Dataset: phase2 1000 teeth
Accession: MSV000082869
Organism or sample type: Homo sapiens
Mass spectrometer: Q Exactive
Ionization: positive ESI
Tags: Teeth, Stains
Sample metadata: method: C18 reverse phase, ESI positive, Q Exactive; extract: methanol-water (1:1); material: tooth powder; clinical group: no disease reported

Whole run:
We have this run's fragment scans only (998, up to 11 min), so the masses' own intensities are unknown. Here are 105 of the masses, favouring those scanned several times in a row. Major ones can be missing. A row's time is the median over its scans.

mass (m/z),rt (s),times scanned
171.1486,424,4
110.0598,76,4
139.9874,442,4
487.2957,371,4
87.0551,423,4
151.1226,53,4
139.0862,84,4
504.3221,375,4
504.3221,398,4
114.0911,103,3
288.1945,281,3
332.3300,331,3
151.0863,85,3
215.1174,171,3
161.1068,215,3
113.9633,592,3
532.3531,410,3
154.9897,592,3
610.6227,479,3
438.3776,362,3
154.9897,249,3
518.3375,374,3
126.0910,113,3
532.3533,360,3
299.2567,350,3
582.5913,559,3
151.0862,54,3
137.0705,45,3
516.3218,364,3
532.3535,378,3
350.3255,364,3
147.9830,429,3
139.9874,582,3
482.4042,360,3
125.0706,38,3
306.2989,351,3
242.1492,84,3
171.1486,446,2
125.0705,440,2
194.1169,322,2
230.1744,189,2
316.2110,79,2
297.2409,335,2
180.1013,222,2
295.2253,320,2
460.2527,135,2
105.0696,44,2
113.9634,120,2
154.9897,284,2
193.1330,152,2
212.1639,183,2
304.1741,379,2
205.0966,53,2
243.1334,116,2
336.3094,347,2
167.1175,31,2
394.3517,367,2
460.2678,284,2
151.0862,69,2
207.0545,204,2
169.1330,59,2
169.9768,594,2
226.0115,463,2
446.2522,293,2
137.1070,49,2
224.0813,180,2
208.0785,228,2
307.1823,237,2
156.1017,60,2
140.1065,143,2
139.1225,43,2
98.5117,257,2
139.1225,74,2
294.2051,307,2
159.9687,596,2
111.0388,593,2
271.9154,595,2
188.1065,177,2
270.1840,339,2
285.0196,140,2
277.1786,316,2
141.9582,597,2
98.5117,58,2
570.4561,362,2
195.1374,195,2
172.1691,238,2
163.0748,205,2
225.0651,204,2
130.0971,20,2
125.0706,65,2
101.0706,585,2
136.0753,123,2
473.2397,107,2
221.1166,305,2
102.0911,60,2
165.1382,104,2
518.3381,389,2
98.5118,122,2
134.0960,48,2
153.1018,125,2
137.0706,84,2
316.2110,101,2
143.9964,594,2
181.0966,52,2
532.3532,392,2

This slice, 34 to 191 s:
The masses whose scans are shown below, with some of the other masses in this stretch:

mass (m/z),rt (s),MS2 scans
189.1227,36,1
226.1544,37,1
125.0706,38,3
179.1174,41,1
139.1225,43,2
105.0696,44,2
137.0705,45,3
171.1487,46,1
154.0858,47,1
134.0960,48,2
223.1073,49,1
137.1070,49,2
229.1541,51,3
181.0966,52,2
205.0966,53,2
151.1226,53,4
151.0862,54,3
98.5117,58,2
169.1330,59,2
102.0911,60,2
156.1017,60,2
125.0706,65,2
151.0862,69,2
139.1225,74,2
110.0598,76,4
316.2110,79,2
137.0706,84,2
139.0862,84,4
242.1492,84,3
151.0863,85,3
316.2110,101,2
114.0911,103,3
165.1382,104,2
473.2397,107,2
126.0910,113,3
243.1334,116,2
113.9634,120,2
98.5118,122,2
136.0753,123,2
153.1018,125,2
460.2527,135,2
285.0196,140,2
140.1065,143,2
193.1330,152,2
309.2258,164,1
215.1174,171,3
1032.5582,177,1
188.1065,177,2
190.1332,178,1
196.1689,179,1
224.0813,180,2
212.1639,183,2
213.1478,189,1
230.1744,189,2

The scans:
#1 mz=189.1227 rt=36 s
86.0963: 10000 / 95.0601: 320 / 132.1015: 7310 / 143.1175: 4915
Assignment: Ion C8H17N2O3+, likely [M+H]+ of C8H16N2O3; structure open.
Annotated peaks: 143.1175 C7H15N2O+ | 132.1015 C6H14NO2+ | 86.0963 C5H12N+
Structure candidates for C8H16N2O3 [M+H]+, most likely first: Gly-Ile, CCC(C)C(NC(=O)CN)C(=O)O 16% | Gly-Leu, CC(C)CC(NC(=O)CN)C(=O)O 12% | other 72%

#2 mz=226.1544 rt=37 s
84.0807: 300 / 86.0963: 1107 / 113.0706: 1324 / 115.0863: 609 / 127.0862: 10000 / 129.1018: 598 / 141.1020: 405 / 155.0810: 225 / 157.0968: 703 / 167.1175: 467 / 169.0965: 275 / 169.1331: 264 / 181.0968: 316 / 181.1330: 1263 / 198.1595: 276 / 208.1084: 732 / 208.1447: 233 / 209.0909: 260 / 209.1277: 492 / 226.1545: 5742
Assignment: Ion C11H20N3O2+, likely [M+H]+ of C11H19N3O2; structure open.
Annotated peaks: 226.1545 C11H20N3O2+ precursor | 209.1277 C11H17N2O2+ | 181.1330 C10H17N2O+ | 167.1175 C9H15N2O+ | 157.0968 C7H13N2O2+ | 141.1020 C7H13N2O+ | 129.1018 C6H13N2O+ | 127.0862 C6H11N2O+ | 115.0863 C5H11N2O+ | 113.0706 C5H9N2O+ | 86.0963 C5H12N+

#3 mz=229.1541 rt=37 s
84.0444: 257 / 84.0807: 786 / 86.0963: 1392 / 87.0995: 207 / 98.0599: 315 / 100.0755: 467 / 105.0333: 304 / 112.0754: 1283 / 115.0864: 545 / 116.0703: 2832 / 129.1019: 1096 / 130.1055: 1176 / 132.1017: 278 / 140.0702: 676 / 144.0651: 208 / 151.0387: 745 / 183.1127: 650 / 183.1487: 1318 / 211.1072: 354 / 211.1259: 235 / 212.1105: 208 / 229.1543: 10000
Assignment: Ion C11H21N2O3+, likely [M+H]+ of C11H20N2O3; structure open. Class: Carboxylic acids and derivatives.
Annotated peaks: 229.1543 C11H21N2O3+ precursor | 183.1487 C10H19N2O+ | 183.1127 C9H15N2O2+ | 144.0651 C6H10NO3+ | 140.0702 C7H10NO2+ | 132.1017 C6H14NO2+ | 129.1019 C6H13N2O+ | 116.0703 C5H10NO2+ | 115.0864 C5H11N2O+ | 112.0754 C6H10NO+ | 105.0333 C7H5O+ | 100.0755 C5H10NO+ | 98.0599 C5H8NO+ | 86.0963 C5H12N+ | 84.0807 C5H10N+ | 84.0444 C4H6NO+
Structure candidates for C11H20N2O3 [M+H]+, most likely first: Leucylproline, CC(C)CC(N)C(=O)N1CCCC1C(=O)O 5% | Pro-ile, CCC(C)C(NC(=O)C1CCCN1)C(=O)O 4% | H-Ile-Pro-OH, CCC(C)C(N)C(=O)N1CCCC1C(=O)O 4% | other 87%

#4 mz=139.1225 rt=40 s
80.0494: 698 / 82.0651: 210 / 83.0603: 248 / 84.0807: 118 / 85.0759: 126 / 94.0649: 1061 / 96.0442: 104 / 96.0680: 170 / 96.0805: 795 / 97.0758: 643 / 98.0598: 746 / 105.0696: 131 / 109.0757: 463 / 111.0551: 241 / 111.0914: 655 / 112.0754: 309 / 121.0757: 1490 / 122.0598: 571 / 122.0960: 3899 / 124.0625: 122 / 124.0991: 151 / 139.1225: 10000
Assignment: Ion C8H15N2+, likely [M+H]+ of C8H14N2; structure open.
Annotated peaks: 139.1225 C8H15N2+ precursor | 122.0960 C8H12N+ | 111.0914 C6H11N2+ | 109.0757 C6H9N2+ | 97.0758 C5H9N2+ | 96.0805 C6H10N+ | 94.0649 C6H8N+ | 83.0603 C4H7N2+ | 82.0651 C5H8N+ | 80.0494 C5H6N+

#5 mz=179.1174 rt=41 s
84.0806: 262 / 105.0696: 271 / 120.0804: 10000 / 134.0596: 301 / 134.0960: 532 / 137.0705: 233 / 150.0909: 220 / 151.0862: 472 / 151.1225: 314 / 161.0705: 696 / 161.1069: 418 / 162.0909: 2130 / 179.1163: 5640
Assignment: Composition C10H15N2O+; not identified further.
Annotated peaks: 179.1163 C10H15N2O+ precursor | 162.0909 C10H12NO+ | 161.1069 C10H13N2+ | 151.0862 C8H11N2O+ | 134.0960 C9H12N+ | 120.0804 C8H10N+

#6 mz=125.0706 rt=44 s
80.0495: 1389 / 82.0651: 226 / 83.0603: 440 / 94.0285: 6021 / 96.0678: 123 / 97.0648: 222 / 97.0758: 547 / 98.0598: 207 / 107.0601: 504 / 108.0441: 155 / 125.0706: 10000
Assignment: Composition C6H9N2O+; not identified further.
Annotated peaks: 125.0706 C6H9N2O+ precursor | 107.0601 C6H7N2+ | 97.0758 C5H9N2+ | 94.0285 C5H4NO+ | 83.0603 C4H7N2+ | 80.0495 C5H6N+

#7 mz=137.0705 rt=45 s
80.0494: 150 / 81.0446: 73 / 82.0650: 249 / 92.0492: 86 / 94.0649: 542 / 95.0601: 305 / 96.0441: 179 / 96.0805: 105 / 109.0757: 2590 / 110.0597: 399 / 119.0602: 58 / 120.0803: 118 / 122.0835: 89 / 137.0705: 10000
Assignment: Composition C7H9N2O+; not identified further.
Annotated peaks: 137.0705 C7H9N2O+ precursor | 110.0597 C6H8NO+ | 109.0757 C6H9N2+ | 96.0441 C5H6NO+ | 95.0601 C5H7N2+ | 94.0649 C6H8N+ | 82.0650 C5H8N+ | 80.0494 C5H6N+

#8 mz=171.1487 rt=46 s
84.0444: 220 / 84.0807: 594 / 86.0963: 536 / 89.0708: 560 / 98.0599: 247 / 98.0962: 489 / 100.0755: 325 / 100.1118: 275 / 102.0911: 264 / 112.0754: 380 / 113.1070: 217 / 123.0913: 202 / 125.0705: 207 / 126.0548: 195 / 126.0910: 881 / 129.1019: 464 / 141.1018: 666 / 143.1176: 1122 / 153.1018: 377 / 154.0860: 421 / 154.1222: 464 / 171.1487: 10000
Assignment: Ion C9H19N2O+, likely [M+H]+ of C9H18N2O; structure open.
Annotated peaks: 171.1487 C9H19N2O+ precursor | 154.1222 C9H16NO+ | 143.1176 C7H15N2O+ | 141.1018 C7H13N2O+ | 129.1019 C6H13N2O+ | 126.0910 C7H12NO+ | 123.0913 C7H11N2+ | 113.1070 C6H13N2+ | 112.0754 C6H10NO+ | 102.0911 C5H12NO+ | 100.1118 C6H14N+ | 100.0755 C5H10NO+ | 98.0962 C6H12N+ | 98.0599 C5H8NO+ | 89.0708 C3H9N2O+ | 86.0963 C5H12N+ | 84.0807 C5H10N+ | 84.0444 C4H6NO+
Structure candidates for C9H18N2O [M+H]+, most likely first: N-(4-aminobutyl)-3-methylbut-2-enamide, CC(C)=CC(=O)NCCCCN 9% | N-(5-aminopentyl)but-2-enamide, CC=CC(=O)NCCCCCN (in silico) 7% | N-(5-aminopentyl)cyclopropanecarboxamide, NCCCCCNC(=O)C1CC1 4% | N-(4-aminobutyl)cyclobutanecarboxamide, NCCCCNC(=O)C1CCC1 3% | other 77%

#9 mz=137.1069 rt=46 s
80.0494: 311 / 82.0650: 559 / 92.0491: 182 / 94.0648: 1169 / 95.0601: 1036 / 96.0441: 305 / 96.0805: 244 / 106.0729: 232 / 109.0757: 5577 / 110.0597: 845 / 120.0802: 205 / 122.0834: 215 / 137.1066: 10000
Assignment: Composition C8H13N2+; not identified further.
Annotated peaks: 137.1066 C8H13N2+ precursor | 109.0757 C6H9N2+ | 96.0805 C6H10N+ | 95.0601 C5H7N2+ | 94.0648 C6H8N+ | 82.0650 C5H8N+ | 80.0494 C5H6N+

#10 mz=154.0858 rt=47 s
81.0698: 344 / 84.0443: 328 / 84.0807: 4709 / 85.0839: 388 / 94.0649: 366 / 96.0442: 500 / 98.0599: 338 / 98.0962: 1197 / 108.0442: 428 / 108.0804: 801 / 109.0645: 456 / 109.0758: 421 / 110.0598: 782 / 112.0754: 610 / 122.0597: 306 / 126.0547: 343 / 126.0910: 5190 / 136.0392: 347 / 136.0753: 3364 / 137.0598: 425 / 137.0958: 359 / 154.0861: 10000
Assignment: Composition C8H12NO2+; not identified further.
Annotated peaks: 154.0861 C8H12NO2+ precursor | 137.0598 C8H9O2+ | 136.0753 C8H10NO+ | 126.0910 C7H12NO+ | 126.0547 C6H8NO2+ | 122.0597 C7H8NO+ | 112.0754 C6H10NO+ | 110.0598 C6H8NO+ | 109.0645 C7H9O+ | 108.0804 C7H10N+ | 108.0442 C6H6NO+ | 98.0962 C6H12N+ | 98.0599 C5H8NO+ | 96.0442 C5H6NO+ | 94.0649 C6H8N+ | 84.0807 C5H10N+ | 84.0443 C4H6NO+ | 81.0698 C6H9+

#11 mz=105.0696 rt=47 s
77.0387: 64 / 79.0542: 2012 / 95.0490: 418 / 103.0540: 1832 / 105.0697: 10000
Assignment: Composition C8H9+; not identified further.

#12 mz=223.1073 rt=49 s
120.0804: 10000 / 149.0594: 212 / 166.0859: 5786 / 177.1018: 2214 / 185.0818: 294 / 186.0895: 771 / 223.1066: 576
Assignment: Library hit: Glycyl-L-phenylalanine; C11H14N2O3; [M+H]+; NCC(=O)NC(Cc1ccccc1)C(=O)O.
Annotated peaks: 223.1066 C11H15N2O3+ precursor | 177.1018 C10H13N2O+ | 166.0859 C9H12NO2+ (piece *NC(Cc1ccccc1)C(=O)O) | 149.0594 C9H9O2+ (piece *C(Cc1ccccc1)C(=O)O) | 120.0804 C8H10N+ phenylalanine immonium

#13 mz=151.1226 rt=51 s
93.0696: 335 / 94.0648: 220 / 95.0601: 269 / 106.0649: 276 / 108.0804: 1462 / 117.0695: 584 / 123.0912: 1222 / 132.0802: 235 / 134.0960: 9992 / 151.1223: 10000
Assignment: Composition C9H15N2+; not identified further.
Annotated peaks: 151.1223 C9H15N2+ precursor | 134.0960 C9H12N+ | 123.0912 C7H11N2+ | 108.0804 C7H10N+

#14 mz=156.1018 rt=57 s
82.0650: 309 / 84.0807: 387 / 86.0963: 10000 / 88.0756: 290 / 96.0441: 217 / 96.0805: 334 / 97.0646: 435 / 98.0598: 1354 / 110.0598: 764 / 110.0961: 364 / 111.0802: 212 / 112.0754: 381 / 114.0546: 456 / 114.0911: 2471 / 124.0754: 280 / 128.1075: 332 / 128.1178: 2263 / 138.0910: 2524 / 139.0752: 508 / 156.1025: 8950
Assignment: Ion C8H14NO2+, likely [M+H]+ of C8H13NO2; structure open.
Annotated peaks: 156.1025 C8H14NO2+ precursor | 139.0752 C8H11O2+ | 138.0910 C8H12NO+ | 114.0911 C6H12NO+ | 114.0546 C5H8NO2+ | 110.0598 C6H8NO+ | 98.0598 C5H8NO+ | 97.0646 C6H9O+ | 86.0963 C5H12N+
Structure candidates for C8H13NO2 [M+H]+, most likely first: N-(3-hydroxypropyl)pent-4-ynamide, C#CCCC(=O)NCCCO 10% | other 90%

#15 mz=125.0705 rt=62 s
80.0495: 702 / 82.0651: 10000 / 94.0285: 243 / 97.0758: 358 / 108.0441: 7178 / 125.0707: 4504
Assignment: Composition C6H9N2O+; not identified further.
Annotated peaks: 125.0707 C6H9N2O+ precursor | 108.0441 C6H6NO+ | 82.0651 C5H8N+ | 80.0495 C5H6N+

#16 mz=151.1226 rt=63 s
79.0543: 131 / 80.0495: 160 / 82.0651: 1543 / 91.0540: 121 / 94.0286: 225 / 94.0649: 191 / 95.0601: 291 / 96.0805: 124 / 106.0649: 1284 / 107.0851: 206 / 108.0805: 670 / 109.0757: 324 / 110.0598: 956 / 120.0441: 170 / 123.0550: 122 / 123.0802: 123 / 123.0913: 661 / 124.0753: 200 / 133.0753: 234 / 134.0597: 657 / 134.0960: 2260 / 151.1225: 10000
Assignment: Ion C9H15N2+, likely [M+H]+ of C9H14N2; structure open.
Annotated peaks: 151.1225 C9H15N2+ precursor | 134.0960 C9H12N+ | 123.0913 C7H11N2+ | 109.0757 C6H9N2+ | 108.0805 C7H10N+ | 107.0851 C8H11+ | 106.0649 C7H8N+ | 96.0805 C6H10N+ | 95.0601 C5H7N2+ | 94.0649 C6H8N+ | 91.0540 C7H7+ | 82.0651 C5H8N+ | 80.0495 C5H6N+ | 79.0543 C6H7+

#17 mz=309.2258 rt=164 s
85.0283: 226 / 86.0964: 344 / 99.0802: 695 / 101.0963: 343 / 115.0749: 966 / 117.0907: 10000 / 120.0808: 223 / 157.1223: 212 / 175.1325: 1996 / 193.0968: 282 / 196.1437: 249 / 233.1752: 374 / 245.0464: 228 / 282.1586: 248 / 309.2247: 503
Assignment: Tentatively PPG (5), CC(O)COC(C)COC(C)COC(C)COC(C)CO or a related isomer (C15H32O6, [M+H]+). Class: Organooxygen compounds.
Annotated peaks: 309.2247 C15H33O6+ precursor | 175.1325 C9H19O3+ | 117.0907 C6H13O2+ | 115.0749 C6H11O2+ | 99.0802 C6H11O+
Structure candidates for C15H32O6 [M+H]+, most likely first: PPG (5), CC(O)COC(C)COC(C)COC(C)COC(C)CO 20% | OCCCOCCCOCCCOCCCOCCCO 10% | CC(O)COCC(C)OC(C)COCC(C)OC(C)CO 8% | CC(O)COC(C)COCC(C)OCC(C)OCC(C)O 5% | CC(O)COCC(C)OCC(C)OCC(C)OCC(C)O (in silico) 3% | other 54%

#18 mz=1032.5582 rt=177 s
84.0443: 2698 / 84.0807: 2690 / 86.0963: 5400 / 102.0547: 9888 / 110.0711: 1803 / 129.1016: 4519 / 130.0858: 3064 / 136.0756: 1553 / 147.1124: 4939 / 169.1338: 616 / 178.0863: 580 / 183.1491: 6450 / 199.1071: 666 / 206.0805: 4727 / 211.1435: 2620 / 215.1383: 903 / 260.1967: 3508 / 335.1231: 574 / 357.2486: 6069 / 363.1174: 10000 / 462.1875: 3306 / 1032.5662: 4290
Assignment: Fragments with one fitting formula: 169.1338 C9H17N2O+, 147.1124 C6H15N2O2+, 136.0756 C8H10NO+, 130.0858 C6H12NO2+, 110.0711 C5H8N3+, 102.0547 C4H8NO2+, 86.0963 C5H12N+, 84.0807 C5H10N+, 84.0443 C4H6NO+.

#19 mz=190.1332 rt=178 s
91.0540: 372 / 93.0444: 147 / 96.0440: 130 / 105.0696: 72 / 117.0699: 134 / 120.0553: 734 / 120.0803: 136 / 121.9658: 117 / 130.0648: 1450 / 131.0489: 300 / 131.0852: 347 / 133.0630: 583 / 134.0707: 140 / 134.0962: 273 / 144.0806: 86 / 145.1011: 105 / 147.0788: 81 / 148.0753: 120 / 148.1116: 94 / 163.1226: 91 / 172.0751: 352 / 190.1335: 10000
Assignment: Tentative composition C11H16N3+.
Annotated peaks: 190.1335 C11H16N3+ precursor | 163.1226 C10H15N2+ | 148.1116 C10H14N+ | 144.0806 C10H10N+ | 134.0962 C9H12N+ | 134.0707 C7H8N3+ | 133.0630 C7H7N3+• | 131.0852 C10H11+ | 130.0648 C9H8N+ | 120.0803 C8H10N+ | 120.0553 C6H6N3+ | 117.0699 C9H9+ | 105.0696 C8H9+ | 93.0444 C5H5N2+ | 91.0540 C7H7+

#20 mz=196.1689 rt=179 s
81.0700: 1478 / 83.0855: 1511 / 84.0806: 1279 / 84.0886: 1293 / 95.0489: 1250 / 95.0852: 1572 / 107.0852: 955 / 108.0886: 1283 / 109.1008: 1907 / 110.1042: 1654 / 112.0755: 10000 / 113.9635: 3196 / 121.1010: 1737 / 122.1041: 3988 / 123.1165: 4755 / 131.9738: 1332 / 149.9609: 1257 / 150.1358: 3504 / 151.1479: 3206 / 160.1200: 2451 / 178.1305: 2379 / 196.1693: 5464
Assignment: Tentative composition C12H22NO+.
Annotated peaks: 196.1693 C12H22NO+ precursor | 151.1479 C11H19+ | 123.1165 C9H15+ | 121.1010 C9H13+ | 112.0755 C6H10NO+ | 109.1008 C8H13+ | 107.0852 C8H11+ | 95.0852 C7H11+ | 95.0489 C6H7O+ | 84.0806 C5H10N+ | 83.0855 C6H11+ | 81.0700 C6H9+

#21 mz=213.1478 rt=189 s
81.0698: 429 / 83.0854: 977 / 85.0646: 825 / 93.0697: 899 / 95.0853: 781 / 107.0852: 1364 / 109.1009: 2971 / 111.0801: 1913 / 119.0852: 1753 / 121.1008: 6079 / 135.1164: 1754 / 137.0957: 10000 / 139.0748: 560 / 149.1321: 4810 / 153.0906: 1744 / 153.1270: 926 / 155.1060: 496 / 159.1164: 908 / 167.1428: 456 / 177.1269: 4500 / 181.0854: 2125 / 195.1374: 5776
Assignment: Composition C12H21O3+; not identified further.
Annotated peaks: 195.1374 C12H19O2+ | 177.1269 C12H17O+ | 167.1428 C11H19O+ | 159.1164 C12H15+ | 155.1060 C9H15O2+ | 153.1270 C10H17O+ | 153.0906 C9H13O2+ | 149.1321 C11H17+ | 139.0748 C8H11O2+ | 137.0957 C9H13O+ | 135.1164 C10H15+ | 121.1008 C9H13+ | 119.0852 C9H11+ | 111.0801 C7H11O+ | 109.1009 C8H13+ | 107.0852 C8H11+ | 95.0853 C7H11+ | 93.0697 C7H9+ | 85.0646 C5H9O+ | 83.0854 C6H11+ | 81.0698 C6H9+

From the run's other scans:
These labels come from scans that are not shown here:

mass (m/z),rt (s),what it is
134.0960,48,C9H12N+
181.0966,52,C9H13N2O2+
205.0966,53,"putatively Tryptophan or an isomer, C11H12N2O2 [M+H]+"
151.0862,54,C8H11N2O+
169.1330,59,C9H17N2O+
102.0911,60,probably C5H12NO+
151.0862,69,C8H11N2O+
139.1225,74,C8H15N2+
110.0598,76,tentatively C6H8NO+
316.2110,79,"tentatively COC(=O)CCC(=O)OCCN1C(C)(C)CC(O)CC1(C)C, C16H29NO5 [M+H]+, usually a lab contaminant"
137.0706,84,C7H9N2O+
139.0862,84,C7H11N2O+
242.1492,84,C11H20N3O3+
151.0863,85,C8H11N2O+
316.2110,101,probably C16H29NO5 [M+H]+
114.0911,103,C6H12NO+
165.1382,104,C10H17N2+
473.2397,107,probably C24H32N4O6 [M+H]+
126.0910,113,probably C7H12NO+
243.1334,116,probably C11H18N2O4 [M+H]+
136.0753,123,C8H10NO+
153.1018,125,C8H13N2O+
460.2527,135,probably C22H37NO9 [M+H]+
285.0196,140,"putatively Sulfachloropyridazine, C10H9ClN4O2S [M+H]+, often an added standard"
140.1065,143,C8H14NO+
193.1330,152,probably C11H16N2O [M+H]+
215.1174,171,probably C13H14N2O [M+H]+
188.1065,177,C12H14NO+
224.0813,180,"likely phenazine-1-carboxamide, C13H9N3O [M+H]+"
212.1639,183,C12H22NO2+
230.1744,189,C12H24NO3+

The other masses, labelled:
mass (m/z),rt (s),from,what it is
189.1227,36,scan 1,probably C8H16N2O3 [M+H]+
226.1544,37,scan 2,probably C11H19N3O2 [M+H]+
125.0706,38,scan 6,C6H9N2O+
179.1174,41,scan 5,C10H15N2O+
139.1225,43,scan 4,probably C8H14N2 [M+H]+
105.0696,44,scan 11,probably C8H9+
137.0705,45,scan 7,C7H9N2O+
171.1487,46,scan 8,probably C9H18N2O [M+H]+
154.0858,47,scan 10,C8H12NO2+
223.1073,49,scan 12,"putatively Glycyl-L-phenylalanine, C11H14N2O3 [M+H]+"
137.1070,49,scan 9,C8H13N2+
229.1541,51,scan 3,probably C11H20N2O3 [M+H]+
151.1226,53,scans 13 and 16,probably C9H14N2 [M+H]+
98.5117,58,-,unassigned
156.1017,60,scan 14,probably C8H13NO2 [M+H]+
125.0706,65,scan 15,C6H9N2O+
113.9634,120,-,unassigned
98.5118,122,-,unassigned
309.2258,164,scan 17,"tentatively PPG (5) or an isomer, C15H32O6 [M+H]+, usually a lab contaminant"
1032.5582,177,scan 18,unassigned
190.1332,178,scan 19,tentatively C11H16N3+
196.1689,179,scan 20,tentatively C12H22NO+
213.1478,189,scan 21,C12H21O3+